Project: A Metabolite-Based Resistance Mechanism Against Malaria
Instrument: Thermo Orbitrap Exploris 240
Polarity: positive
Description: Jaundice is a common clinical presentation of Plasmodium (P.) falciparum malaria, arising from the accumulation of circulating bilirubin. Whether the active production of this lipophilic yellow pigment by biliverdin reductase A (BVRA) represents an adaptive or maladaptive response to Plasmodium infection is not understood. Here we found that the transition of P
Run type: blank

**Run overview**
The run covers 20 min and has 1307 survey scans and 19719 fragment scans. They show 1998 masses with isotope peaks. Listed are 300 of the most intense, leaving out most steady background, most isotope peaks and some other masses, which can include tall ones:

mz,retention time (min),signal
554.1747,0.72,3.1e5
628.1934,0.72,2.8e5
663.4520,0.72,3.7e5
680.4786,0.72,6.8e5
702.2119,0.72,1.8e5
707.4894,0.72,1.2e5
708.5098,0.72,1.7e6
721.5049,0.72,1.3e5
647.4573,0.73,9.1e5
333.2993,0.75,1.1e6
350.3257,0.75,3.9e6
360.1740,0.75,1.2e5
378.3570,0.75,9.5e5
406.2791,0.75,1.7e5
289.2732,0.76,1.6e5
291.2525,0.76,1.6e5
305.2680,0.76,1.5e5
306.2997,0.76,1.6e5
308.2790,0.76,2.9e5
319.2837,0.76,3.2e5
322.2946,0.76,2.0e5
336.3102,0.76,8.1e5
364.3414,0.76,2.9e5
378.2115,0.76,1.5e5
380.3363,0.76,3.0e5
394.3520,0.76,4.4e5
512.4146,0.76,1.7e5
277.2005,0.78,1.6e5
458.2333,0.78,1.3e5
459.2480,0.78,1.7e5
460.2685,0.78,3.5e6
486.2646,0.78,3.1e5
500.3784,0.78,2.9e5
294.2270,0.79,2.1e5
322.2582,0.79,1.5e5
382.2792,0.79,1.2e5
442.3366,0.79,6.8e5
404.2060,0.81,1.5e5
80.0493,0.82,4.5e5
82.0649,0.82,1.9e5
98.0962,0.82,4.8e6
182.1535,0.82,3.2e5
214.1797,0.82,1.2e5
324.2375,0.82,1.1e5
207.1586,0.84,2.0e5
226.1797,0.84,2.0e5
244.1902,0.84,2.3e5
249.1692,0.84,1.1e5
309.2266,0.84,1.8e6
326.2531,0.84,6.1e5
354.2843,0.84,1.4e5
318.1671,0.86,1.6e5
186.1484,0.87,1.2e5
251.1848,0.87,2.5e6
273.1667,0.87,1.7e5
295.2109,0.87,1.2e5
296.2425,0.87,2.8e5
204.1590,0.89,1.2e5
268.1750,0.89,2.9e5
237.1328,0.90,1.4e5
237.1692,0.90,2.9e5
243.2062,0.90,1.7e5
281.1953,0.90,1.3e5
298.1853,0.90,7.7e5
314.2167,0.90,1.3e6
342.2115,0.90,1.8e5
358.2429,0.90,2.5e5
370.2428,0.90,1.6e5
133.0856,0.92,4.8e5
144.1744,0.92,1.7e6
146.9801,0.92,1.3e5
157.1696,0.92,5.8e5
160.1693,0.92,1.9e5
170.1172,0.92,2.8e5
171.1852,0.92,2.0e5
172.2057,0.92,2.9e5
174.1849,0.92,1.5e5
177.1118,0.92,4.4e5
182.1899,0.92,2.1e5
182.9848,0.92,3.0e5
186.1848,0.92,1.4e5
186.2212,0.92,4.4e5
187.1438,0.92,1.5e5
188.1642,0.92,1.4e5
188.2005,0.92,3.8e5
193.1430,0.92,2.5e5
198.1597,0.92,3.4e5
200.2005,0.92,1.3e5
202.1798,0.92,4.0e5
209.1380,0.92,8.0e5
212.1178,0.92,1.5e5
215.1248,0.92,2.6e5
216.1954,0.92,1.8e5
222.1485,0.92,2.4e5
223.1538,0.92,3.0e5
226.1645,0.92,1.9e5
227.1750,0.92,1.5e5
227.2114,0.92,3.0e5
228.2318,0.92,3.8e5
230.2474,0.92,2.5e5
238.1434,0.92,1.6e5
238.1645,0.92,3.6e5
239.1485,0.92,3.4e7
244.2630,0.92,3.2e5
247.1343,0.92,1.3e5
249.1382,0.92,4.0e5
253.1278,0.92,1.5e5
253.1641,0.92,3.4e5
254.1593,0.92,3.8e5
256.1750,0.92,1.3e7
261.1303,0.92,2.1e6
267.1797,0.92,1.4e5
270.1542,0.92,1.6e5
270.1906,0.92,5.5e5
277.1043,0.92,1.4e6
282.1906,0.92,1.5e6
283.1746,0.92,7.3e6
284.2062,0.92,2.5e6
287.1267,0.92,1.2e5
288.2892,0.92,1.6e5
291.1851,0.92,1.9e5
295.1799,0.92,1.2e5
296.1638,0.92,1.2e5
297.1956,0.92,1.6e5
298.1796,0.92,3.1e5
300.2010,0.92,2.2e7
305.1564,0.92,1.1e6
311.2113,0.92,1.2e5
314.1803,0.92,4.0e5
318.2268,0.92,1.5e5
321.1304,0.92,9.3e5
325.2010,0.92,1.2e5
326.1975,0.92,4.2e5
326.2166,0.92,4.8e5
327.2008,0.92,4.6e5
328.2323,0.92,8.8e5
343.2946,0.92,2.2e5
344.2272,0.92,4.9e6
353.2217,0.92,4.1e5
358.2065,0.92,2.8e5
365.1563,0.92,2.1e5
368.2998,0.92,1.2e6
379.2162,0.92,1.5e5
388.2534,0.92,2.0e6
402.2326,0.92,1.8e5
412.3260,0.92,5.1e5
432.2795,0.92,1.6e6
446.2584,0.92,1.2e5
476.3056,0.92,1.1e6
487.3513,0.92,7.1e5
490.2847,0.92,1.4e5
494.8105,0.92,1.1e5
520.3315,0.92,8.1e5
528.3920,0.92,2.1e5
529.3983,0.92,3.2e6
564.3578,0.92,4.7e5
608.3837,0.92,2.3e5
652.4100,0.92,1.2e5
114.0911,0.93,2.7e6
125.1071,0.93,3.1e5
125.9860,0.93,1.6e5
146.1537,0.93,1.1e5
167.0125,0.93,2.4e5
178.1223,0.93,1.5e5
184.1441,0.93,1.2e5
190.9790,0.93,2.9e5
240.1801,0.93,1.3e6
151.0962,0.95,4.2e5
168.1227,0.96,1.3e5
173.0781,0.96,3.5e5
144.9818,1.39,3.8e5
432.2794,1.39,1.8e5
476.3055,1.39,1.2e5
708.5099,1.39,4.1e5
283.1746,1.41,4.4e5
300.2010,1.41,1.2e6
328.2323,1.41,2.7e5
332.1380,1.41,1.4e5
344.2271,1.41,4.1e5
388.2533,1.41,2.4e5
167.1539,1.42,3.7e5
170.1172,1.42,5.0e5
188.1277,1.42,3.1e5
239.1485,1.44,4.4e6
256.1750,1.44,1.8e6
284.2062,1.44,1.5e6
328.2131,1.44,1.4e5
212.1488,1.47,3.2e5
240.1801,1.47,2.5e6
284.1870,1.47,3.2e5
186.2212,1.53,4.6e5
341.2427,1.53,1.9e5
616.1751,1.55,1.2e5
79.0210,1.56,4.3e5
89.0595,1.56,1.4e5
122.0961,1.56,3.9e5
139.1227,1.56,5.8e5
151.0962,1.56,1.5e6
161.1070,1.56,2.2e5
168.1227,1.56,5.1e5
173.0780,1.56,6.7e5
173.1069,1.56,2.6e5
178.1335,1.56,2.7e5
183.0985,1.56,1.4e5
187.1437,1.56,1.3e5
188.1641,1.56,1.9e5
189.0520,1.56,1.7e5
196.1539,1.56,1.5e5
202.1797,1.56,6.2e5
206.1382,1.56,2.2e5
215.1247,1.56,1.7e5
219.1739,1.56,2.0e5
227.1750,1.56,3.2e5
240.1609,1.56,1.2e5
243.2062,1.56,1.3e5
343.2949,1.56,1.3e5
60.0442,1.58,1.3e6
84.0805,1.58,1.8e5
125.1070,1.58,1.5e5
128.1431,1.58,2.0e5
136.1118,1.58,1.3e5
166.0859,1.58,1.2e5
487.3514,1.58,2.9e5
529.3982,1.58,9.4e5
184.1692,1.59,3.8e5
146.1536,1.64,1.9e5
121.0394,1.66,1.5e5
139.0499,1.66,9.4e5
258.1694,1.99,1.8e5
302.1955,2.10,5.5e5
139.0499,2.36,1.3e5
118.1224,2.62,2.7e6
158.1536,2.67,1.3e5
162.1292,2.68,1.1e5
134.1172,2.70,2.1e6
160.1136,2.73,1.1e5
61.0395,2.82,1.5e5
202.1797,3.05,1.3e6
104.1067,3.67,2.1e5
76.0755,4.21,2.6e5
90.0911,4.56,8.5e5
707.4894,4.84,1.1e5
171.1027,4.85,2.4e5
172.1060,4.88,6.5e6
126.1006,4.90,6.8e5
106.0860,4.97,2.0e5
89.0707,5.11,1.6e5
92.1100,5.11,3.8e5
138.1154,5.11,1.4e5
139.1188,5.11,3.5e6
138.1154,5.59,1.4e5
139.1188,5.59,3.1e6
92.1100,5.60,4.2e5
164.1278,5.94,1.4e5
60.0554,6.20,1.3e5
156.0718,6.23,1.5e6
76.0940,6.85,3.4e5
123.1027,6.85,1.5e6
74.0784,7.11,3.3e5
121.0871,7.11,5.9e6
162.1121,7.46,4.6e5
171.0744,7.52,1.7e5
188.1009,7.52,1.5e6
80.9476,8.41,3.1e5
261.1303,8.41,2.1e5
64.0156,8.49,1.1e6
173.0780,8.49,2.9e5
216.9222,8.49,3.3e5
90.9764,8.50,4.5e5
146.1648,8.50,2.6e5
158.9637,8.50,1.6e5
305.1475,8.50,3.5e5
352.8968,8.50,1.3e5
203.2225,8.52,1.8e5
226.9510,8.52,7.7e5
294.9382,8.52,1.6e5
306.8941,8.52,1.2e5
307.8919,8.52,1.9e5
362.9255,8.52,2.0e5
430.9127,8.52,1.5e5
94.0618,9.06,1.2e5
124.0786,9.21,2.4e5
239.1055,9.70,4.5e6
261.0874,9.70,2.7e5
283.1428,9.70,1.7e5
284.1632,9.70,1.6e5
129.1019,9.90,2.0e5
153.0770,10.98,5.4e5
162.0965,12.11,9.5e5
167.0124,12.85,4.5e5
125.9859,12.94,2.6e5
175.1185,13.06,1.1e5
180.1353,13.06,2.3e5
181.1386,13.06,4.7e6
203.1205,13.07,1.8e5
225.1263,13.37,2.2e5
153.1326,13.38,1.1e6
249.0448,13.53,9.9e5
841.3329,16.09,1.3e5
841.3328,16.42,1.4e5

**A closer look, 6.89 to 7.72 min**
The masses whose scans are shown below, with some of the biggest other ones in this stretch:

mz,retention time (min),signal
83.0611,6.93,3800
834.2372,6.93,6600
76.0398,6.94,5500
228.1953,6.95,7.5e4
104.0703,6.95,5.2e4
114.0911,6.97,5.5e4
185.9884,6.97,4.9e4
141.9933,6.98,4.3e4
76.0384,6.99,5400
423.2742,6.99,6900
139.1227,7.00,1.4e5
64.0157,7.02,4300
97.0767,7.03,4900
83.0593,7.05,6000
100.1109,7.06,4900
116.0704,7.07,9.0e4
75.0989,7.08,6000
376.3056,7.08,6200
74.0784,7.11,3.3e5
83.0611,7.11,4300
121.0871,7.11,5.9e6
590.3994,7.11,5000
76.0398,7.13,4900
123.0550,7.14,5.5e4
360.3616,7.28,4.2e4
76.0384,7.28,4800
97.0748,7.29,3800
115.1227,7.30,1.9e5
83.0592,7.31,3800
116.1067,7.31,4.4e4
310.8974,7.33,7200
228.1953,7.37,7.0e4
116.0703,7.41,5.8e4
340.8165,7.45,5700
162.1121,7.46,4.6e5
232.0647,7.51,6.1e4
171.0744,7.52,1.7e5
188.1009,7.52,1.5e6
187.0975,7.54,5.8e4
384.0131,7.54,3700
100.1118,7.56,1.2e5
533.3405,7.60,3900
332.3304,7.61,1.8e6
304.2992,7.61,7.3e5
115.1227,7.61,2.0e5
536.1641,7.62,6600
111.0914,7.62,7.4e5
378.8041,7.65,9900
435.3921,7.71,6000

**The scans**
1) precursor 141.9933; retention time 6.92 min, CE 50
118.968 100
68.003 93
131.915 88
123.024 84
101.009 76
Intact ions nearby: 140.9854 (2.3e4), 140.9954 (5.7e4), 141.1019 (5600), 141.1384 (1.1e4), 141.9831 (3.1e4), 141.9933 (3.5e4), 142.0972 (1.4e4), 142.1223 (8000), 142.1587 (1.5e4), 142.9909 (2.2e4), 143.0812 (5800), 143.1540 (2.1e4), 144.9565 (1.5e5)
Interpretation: Reads as inorganic or metal-containing ion. A better scan would help confirm this. Estimated probability 0.78. The spectrum may be mixed.

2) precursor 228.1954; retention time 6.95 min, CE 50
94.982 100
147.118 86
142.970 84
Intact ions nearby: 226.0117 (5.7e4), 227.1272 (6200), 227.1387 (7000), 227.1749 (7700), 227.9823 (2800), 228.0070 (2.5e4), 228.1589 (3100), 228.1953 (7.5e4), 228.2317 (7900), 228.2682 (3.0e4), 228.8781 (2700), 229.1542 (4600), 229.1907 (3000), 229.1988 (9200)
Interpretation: Ion formula probably C13H26NO2+.

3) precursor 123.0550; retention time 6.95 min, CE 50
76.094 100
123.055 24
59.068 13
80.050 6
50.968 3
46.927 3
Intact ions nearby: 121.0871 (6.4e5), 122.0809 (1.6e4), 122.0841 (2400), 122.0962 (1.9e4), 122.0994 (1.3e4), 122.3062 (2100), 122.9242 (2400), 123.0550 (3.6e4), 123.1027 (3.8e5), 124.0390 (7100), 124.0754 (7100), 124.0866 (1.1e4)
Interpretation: Ion formula probably C6H7N2O+. Some main peaks are unassigned, so the spectrum may be mixed. The spectrum may be mixed.

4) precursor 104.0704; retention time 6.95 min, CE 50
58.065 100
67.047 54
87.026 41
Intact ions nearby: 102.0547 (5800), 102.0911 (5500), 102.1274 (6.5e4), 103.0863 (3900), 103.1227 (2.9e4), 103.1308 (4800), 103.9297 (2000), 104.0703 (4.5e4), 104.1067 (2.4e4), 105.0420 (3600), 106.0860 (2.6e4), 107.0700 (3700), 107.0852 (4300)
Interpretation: Ion C4H10NO2+, likely [M+H]+ of C4H9NO2; structure open. Estimated probability 0.73.
Candidates for C4H9NO2 [M+H]+, with the chance of each:
- N-Ethylglycine, CCNCC(=O)O: 25%
- Dimethylglycine, CN(C)CC(=O)O: 5%
- Methyl L-alaninate, COC(=O)C(C)N: 4%
- other: 66%
Peak assignments:
- 58.065 = C3H8N+ (CH2O2 lost)

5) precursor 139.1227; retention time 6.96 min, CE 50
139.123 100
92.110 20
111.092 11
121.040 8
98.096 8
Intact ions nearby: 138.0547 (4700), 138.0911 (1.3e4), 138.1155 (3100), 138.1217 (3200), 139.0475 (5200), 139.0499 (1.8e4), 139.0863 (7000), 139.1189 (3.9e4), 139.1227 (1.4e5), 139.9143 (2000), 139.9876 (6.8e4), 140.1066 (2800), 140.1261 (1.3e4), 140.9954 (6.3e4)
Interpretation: Ion formula C8H15N2+; adduct and structure open.

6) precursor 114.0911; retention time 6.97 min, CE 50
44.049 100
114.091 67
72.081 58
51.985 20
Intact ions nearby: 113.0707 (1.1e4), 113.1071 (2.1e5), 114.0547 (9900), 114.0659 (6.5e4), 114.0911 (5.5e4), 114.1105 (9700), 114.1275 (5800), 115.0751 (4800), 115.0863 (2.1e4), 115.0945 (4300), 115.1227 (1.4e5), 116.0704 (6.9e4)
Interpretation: Ion C6H12NO+, likely [M+H]+ of C6H11NO; structure open. Estimated probability 0.73. The spectrum may be mixed.
Candidates for C6H11NO [M+H]+, with the chance of each:
- 1-(2,3-dimethylaziridin-1-yl)ethanone, CC(=O)N1C(C)C1C: 9%
- N-acetylpyrrolidine, CC(=O)N1CCCC1: 5%
- 1-(2,2-dimethylaziridin-1-yl)ethanone, CC(=O)N1CC1(C)C: 5%
- other: 81%
Peak assignments:
- 114.091 = C6H12NO+ (precursor)
- 72.081 = C4H10N+ (C2H2O lost)
- 44.049 = C2H6N+ (C4H6O lost)

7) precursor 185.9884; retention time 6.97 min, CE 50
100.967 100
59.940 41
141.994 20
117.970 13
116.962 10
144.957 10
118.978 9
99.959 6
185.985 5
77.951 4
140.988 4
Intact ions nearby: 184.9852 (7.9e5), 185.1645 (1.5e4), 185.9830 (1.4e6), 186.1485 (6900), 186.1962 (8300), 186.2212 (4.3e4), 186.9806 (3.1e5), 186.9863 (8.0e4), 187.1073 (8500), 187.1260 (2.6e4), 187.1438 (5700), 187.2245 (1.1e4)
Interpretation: Reads as inorganic or metal-containing ion. Estimated probability 0.80. The spectrum may be mixed.

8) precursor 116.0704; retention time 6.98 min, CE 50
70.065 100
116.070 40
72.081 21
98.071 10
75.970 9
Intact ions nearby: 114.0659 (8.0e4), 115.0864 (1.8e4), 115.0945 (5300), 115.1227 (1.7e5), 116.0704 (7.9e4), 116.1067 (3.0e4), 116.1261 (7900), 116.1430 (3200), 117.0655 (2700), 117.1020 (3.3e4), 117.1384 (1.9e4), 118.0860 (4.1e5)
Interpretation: Ion C5H10NO2+, likely [M+H]+ of C5H9NO2; structure open. Estimated probability 0.80.
Candidates for C5H9NO2 [M+H]+, with the chance of each:
- Proline, O=C(O)C1CCCN1: 26%
- Allylglycine, C=CCC(N)C(=O)O: 3%
- 3-amino-4,4-dimethyloxetan-2-one, CC1(C)OC(=O)C1N: 3%
- other: 68%
Peak assignments:
- 116.070 = C5H10NO2+ (precursor)
- 72.081 = C4H10N+ (CO2 lost)
- 70.065 = C4H8N+ (CH2O2 lost)

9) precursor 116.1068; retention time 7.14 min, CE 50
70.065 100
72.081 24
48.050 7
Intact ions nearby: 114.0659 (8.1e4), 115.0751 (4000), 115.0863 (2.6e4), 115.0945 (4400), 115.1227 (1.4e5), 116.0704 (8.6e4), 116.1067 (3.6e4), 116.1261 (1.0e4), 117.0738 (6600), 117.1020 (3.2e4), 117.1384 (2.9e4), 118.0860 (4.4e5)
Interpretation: Ion formula C6H14NO+; adduct and structure open. Estimated probability 1.00.
Peak assignments:
- 72.081 = C4H10N+ (C2H4O lost)
- 70.065 = C4H8N+ (C2H6O lost)

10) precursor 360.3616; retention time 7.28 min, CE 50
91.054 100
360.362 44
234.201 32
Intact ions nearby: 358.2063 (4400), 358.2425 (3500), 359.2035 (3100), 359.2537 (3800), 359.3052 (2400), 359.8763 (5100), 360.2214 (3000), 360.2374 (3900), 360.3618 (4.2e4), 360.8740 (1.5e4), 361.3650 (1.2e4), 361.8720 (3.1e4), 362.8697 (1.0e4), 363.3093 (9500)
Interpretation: [M]+ of C25H46N; a weak lead is Cetalkonium, CCCCCCCCCCCCCCCC[N+](C)(C)Cc1ccccc1 or something close to it. A better scan would help confirm this. Estimated probability 0.59.
Candidates for C25H46N [M]+, with the chance of each:
- Cetalkonium, CCCCCCCCCCCCCCCC[N+](C)(C)Cc1ccccc1: 29%
- other: 71%
Peak assignments:
- 360.362 = C25H46N+ (precursor)
- 91.054 = C7H7+

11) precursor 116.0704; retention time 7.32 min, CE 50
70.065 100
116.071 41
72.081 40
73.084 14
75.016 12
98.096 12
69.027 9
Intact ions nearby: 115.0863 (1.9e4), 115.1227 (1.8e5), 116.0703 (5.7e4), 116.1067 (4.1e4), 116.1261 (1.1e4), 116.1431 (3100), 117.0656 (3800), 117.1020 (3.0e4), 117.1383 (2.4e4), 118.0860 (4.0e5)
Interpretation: Proline, O=C(O)C1CCCN1; C5H9NO2, [M+H]+. No standard was run. Estimated probability 0.93. Class: Carboxylic acids and derivatives.
Candidates for C5H9NO2 [M+H]+, with the chance of each:
- Proline, O=C(O)C1CCCN1: 93%
- other: 7%
Peak assignments:
- 116.071 = C5H10NO2+ (precursor)
- 72.081 = C4H10N+ (CO2 lost)
- 70.065 = C4H8N+ pyrrolinium (proline/pyrrolidine immonium)

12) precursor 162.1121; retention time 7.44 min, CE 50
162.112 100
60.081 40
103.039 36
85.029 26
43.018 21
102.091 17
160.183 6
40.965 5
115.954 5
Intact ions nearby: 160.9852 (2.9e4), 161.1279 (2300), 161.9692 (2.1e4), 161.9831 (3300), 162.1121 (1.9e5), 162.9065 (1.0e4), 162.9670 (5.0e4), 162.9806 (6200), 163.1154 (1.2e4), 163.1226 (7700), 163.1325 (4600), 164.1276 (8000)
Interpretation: Ion formula C7H16NO3+; adduct and structure open. Estimated probability 1.00. Class: Organonitrogen compounds.
Peak assignments:
- 162.112 = C7H16NO3+ (precursor)
- 103.039 = C4H7O3+ (C3H9N lost)
- 102.091 = C5H12NO+ (C2H4O2 lost)
- 85.029 = C4H5O2+
- 60.081 = C3H10N+
- 43.018 = C2H3O+

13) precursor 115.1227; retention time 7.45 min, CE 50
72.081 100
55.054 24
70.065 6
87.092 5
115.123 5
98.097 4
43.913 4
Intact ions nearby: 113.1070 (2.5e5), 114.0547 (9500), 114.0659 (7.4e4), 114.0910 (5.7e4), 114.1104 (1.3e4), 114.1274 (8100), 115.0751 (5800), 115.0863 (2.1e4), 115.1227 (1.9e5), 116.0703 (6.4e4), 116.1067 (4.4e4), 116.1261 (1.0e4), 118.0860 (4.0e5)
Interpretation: Ion C6H15N2+, likely [M+H]+ of C6H14N2; structure open. Estimated probability 0.74.
Candidates for C6H14N2 [M+H]+, with the chance of each:
- 2,4,5-trimethylimidazolidine, CC1NC(C)C(C)N1: 5%
- 2-methyl-1,3-diazepane, CC1NCCCCN1: 4%
- N'-ethenylbutane-1,4-diamine, C=CNCCCCN: 4%
- 2-(aziridin-1-yl)-2-methylpropan-1-amine, CC(C)(CN)N1CC1: 3%
- other: 84%
Peak assignments:
- 115.123 = C6H15N2+ (precursor)
- 98.097 = C6H12N+ (NH3 lost)
- 87.092 = C4H11N2+ (C2H4 lost)
- 72.081 = C4H10N+ (C2H5N lost)
- 70.065 = C4H8N+ (C2H7N lost)
- 55.054 = C4H7+ (C2H8N2 lost)

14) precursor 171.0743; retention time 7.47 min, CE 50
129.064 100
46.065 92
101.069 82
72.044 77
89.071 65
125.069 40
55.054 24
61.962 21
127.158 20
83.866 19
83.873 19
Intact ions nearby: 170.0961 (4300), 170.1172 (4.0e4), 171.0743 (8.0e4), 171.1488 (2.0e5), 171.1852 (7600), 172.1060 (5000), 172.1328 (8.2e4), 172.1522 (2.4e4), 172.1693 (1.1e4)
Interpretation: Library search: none. Formula: undetermined. Losses from the precursor: C2H2O to 129.064, CH2O2 to 125.069. The spectrum may be mixed.

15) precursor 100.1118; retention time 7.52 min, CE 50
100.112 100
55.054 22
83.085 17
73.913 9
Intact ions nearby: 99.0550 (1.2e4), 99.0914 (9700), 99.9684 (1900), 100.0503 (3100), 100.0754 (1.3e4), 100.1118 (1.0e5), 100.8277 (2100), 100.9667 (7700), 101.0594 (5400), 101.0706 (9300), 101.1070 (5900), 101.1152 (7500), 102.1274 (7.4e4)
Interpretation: Ion formula C6H14N+; adduct and structure open. Estimated probability 1.00.
Peak assignments:
- 100.112 = C6H14N+ (precursor)
- 83.085 = C6H11+ (NH3 lost)
- 55.054 = C4H7+ (C2H7N lost)

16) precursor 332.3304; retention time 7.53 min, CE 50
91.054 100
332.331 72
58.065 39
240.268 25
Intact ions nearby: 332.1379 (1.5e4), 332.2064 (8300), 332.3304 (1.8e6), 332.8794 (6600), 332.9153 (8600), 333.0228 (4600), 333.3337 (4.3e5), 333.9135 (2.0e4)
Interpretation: Benzyl-dimethyl-tetradecylammonium, CCCCCCCCCCCCCC[N+](C)(C)Cc1ccccc1 or a close isomer (C23H42N, [M]+). Estimated probability 0.97. Class: Benzene and substituted derivatives.
Peak assignments:
- 332.331 = C23H42N+ (precursor)
- 240.268 = C16H34N+ (C7H8 lost)
- 91.054 = C7H7+
- 58.065 = C3H8N+

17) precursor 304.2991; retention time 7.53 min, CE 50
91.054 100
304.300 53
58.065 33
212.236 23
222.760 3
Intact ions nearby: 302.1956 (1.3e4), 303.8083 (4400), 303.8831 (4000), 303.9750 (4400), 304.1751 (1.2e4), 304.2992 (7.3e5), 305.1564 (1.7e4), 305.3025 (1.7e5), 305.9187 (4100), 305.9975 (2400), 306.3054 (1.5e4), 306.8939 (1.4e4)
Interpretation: Benzododecinium, CCCCCCCCCCCC[N+](C)(C)Cc1ccccc1 or a close isomer (C21H38N, [M]+). Estimated probability 0.97. Class: Benzene and substituted derivatives.
Peak assignments:
- 304.300 = C21H38N+ (precursor)
- 212.236 = C14H30N+ (C7H8 lost)
- 91.054 = C7H7+
- 58.065 = C3H8N+

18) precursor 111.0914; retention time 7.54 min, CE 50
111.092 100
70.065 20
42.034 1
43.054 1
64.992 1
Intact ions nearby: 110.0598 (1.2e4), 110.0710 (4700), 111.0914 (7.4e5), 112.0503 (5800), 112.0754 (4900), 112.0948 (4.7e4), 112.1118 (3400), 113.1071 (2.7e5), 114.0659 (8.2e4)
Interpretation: Ion formula C6H11N2+; adduct and structure open. Estimated probability 0.99.
Peak assignments:
- 111.092 = C6H11N2+ (precursor)
- 70.065 = C4H8N+ (C2H3N lost)
- 43.054 = C3H7+ (C3H4N2 lost)
- 42.034 = C2H4N+ (C4H7N lost)

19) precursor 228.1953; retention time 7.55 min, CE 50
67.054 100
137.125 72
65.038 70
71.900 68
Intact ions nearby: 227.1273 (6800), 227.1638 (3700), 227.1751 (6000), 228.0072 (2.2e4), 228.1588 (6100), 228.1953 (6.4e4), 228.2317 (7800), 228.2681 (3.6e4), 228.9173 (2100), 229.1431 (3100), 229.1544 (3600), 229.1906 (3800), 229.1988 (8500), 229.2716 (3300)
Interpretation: Ion formula C13H26NO2+; adduct and structure open. Estimated probability 0.97.
Peak assignments:
- 67.054 = C5H7+
- 65.038 = C5H5+

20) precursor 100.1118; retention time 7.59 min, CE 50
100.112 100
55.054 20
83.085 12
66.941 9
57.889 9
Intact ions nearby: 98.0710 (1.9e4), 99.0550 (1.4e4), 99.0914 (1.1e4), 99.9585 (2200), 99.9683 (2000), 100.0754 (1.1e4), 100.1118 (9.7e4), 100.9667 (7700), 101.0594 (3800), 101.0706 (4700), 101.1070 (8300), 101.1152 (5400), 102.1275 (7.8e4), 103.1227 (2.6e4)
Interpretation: Ion formula C6H14N+; adduct and structure open. Estimated probability 1.00.
Peak assignments:
- 100.112 = C6H14N+ (precursor)
- 83.085 = C6H11+ (NH3 lost)
- 55.054 = C4H7+ (C2H7N lost)

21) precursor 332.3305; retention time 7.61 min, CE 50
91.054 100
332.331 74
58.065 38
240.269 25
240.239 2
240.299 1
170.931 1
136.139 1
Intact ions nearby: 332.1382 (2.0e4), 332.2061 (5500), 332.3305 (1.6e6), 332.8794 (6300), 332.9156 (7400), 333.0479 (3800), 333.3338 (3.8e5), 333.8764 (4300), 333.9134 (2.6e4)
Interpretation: Ion formula C23H42N+; adduct and structure open. Estimated probability 1.00.
Peak assignments:
- 332.331 = C23H42N+ (precursor)
- 240.269 = C16H34N+ (C7H8 lost)
- 91.054 = C7H7+
- 58.065 = C3H8N+

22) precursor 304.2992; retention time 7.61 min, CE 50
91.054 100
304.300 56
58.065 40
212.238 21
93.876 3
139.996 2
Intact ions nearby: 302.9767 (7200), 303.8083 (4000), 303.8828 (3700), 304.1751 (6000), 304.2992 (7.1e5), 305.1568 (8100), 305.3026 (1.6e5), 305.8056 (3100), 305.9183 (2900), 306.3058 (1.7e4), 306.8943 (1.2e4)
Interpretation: Ion formula C21H38N+; adduct and structure open. Estimated probability 1.00. Class: Benzene and substituted derivatives.
Peak assignments:
- 304.300 = C21H38N+ (precursor)
- 212.238 = C14H30N+ (C7H8 lost)
- 91.054 = C7H7+
- 58.065 = C3H8N+

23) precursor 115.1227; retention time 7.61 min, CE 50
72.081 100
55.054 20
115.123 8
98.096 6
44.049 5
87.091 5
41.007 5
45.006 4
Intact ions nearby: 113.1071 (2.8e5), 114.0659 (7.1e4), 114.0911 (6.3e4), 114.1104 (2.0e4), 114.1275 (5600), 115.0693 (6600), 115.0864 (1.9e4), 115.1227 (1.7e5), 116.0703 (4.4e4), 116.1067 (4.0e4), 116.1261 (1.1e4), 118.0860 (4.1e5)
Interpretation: Ion C6H15N2+, likely [M+H]+ of C6H14N2; structure open. Estimated probability 0.74.
Candidates for C6H14N2 [M+H]+, with the chance of each:
- 2,4,5-trimethylimidazolidine, CC1NC(C)C(C)N1: 5%
- 2-methyl-1,3-diazepane, CC1NCCCCN1: 4%
- N'-ethenylbutane-1,4-diamine, C=CNCCCCN: 4%
- 2-(aziridin-1-yl)-2-methylpropan-1-amine, CC(C)(CN)N1CC1: 3%
- other: 84%
Peak assignments:
- 115.123 = C6H15N2+ (precursor)
- 98.096 = C6H12N+ (NH3 lost)
- 87.091 = C4H11N2+ (C2H4 lost)
- 72.081 = C4H10N+ (C2H5N lost)
- 55.054 = C4H7+ (C2H8N2 lost)
- 44.049 = C2H6N+ (C4H9N lost)

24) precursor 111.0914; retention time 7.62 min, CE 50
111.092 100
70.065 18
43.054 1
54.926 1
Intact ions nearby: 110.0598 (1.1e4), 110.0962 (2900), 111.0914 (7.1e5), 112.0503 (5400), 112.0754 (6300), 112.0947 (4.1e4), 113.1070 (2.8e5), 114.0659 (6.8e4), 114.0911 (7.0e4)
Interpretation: Ion formula C6H11N2+; adduct and structure open. Estimated probability 0.99.
Peak assignments:
- 111.092 = C6H11N2+ (precursor)
- 70.065 = C4H8N+ (C2H3N lost)
- 43.054 = C3H7+ (C3H4N2 lost)

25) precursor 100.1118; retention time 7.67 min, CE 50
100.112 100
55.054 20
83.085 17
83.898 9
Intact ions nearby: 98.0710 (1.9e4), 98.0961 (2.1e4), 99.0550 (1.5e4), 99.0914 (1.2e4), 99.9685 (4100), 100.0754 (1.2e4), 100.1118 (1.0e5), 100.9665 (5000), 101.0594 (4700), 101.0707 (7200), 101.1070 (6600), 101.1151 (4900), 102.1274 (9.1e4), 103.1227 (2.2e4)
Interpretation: Ion formula C6H14N+; adduct and structure open. Estimated probability 1.00.
Peak assignments:
- 100.112 = C6H14N+ (precursor)
- 83.085 = C6H11+ (NH3 lost)
- 55.054 = C4H7+ (C2H7N lost)

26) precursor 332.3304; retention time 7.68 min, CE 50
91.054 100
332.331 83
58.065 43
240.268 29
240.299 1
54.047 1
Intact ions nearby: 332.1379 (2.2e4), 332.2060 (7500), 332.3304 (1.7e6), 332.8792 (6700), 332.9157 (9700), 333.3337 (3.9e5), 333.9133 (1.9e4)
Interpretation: Ion formula C23H42N+; adduct and structure open. Estimated probability 1.00.
Peak assignments:
- 332.331 = C23H42N+ (precursor)
- 240.268 = C16H34N+ (C7H8 lost)
- 91.054 = C7H7+
- 58.065 = C3H8N+

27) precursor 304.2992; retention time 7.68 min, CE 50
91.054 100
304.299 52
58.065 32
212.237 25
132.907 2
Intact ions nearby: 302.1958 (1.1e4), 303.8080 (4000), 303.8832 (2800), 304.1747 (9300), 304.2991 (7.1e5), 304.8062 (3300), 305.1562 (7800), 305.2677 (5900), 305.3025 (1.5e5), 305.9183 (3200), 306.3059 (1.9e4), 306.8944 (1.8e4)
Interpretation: Benzododecinium, CCCCCCCCCCCC[N+](C)(C)Cc1ccccc1 or a close isomer (C21H38N, [M]+). Estimated probability 0.97.
Peak assignments:
- 304.299 = C21H38N+ (precursor)
- 212.237 = C14H30N+ (C7H8 lost)
- 91.054 = C7H7+
- 58.065 = C3H8N+

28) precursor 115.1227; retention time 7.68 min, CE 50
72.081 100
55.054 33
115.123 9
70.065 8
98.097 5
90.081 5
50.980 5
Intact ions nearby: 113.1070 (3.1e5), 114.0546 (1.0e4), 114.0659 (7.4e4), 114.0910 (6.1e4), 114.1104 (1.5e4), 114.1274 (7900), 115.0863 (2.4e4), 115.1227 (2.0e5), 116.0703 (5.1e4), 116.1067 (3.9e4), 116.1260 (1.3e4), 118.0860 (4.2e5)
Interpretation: Ion C6H15N2+, likely [M+H]+ of C6H14N2; structure open. Estimated probability 0.74.
Candidates for C6H14N2 [M+H]+, with the chance of each:
- 2,4,5-trimethylimidazolidine, CC1NC(C)C(C)N1: 5%
- 2-methyl-1,3-diazepane, CC1NCCCCN1: 4%
- N'-ethenylbutane-1,4-diamine, C=CNCCCCN: 4%
- 2-(aziridin-1-yl)-2-methylpropan-1-amine, CC(C)(CN)N1CC1: 3%
- other: 84%
Peak assignments:
- 115.123 = C6H15N2+ (precursor)
- 98.097 = C6H12N+ (NH3 lost)
- 72.081 = C4H10N+ (C2H5N lost)
- 70.065 = C4H8N+ (C2H7N lost)
- 55.054 = C4H7+ (C2H8N2 lost)

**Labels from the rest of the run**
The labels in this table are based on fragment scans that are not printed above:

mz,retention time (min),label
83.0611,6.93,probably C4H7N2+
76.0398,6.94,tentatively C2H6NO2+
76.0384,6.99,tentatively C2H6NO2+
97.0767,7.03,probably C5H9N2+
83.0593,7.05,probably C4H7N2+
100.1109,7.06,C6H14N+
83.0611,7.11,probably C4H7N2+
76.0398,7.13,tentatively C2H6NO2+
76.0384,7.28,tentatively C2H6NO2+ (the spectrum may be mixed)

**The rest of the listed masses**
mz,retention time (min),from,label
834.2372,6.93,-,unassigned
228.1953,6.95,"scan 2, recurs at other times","tentatively C13H26NO2+ (perhaps background, or a peak's tail)"
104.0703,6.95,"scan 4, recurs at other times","probably C4H9NO2 [M+H]+ (perhaps background, or a peak's tail)"
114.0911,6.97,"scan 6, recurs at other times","probably C6H11NO [M+H]+ (the spectrum may be mixed) (perhaps background, or a peak's tail)"
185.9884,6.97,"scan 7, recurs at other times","probably an inorganic or metal-containing ion (perhaps background, or a peak's tail)"
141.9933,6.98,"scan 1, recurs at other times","probably an inorganic or metal-containing ion (perhaps background, or a peak's tail)"
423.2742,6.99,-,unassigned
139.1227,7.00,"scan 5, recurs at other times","probably C8H15N2+ (perhaps background, or a peak's tail)"
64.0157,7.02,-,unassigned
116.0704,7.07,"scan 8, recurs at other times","probably C5H9NO2 [M+H]+ (perhaps background, or a peak's tail)"
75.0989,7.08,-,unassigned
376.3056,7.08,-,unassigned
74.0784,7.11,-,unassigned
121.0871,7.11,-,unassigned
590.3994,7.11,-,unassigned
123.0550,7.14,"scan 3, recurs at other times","tentatively C6H7N2O+ (the spectrum may be mixed) (perhaps background, or a peak's tail)"
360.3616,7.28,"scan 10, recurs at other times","tentatively Cetalkonium or an isomer, C25H46N [M]+, usually a lab contaminant (perhaps background, or a peak's tail)"
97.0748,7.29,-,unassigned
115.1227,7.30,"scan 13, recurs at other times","probably C6H14N2 [M+H]+ (perhaps background, or a peak's tail)"
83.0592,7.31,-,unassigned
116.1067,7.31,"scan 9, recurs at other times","C6H14NO+ (perhaps background, or a peak's tail)"
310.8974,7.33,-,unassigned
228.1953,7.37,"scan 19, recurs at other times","C13H26NO2+ (perhaps background, or a peak's tail)"
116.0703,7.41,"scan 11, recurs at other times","Proline, C5H9NO2 [M+H]+ (perhaps background, or a peak's tail)"
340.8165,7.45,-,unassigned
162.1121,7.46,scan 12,C7H16NO3+
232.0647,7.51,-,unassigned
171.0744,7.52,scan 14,unassigned
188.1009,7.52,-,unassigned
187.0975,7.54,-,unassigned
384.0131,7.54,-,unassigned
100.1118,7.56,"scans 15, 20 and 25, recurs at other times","C6H14N+ (perhaps background, or a peak's tail)"
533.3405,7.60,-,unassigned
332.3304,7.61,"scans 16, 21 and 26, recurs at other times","Benzyl-dimethyl-tetradecylammonium or an isomer, C23H42N [M]+, usually a lab contaminant (perhaps background, or a peak's tail)"
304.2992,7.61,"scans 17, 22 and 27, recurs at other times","Benzododecinium or an isomer, C21H38N [M]+, usually a lab contaminant (perhaps background, or a peak's tail)"
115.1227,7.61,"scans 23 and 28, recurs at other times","probably C6H14N2 [M+H]+ (perhaps background, or a peak's tail)"
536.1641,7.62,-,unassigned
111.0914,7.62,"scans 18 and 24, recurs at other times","C6H11N2+ (perhaps background, or a peak's tail)"
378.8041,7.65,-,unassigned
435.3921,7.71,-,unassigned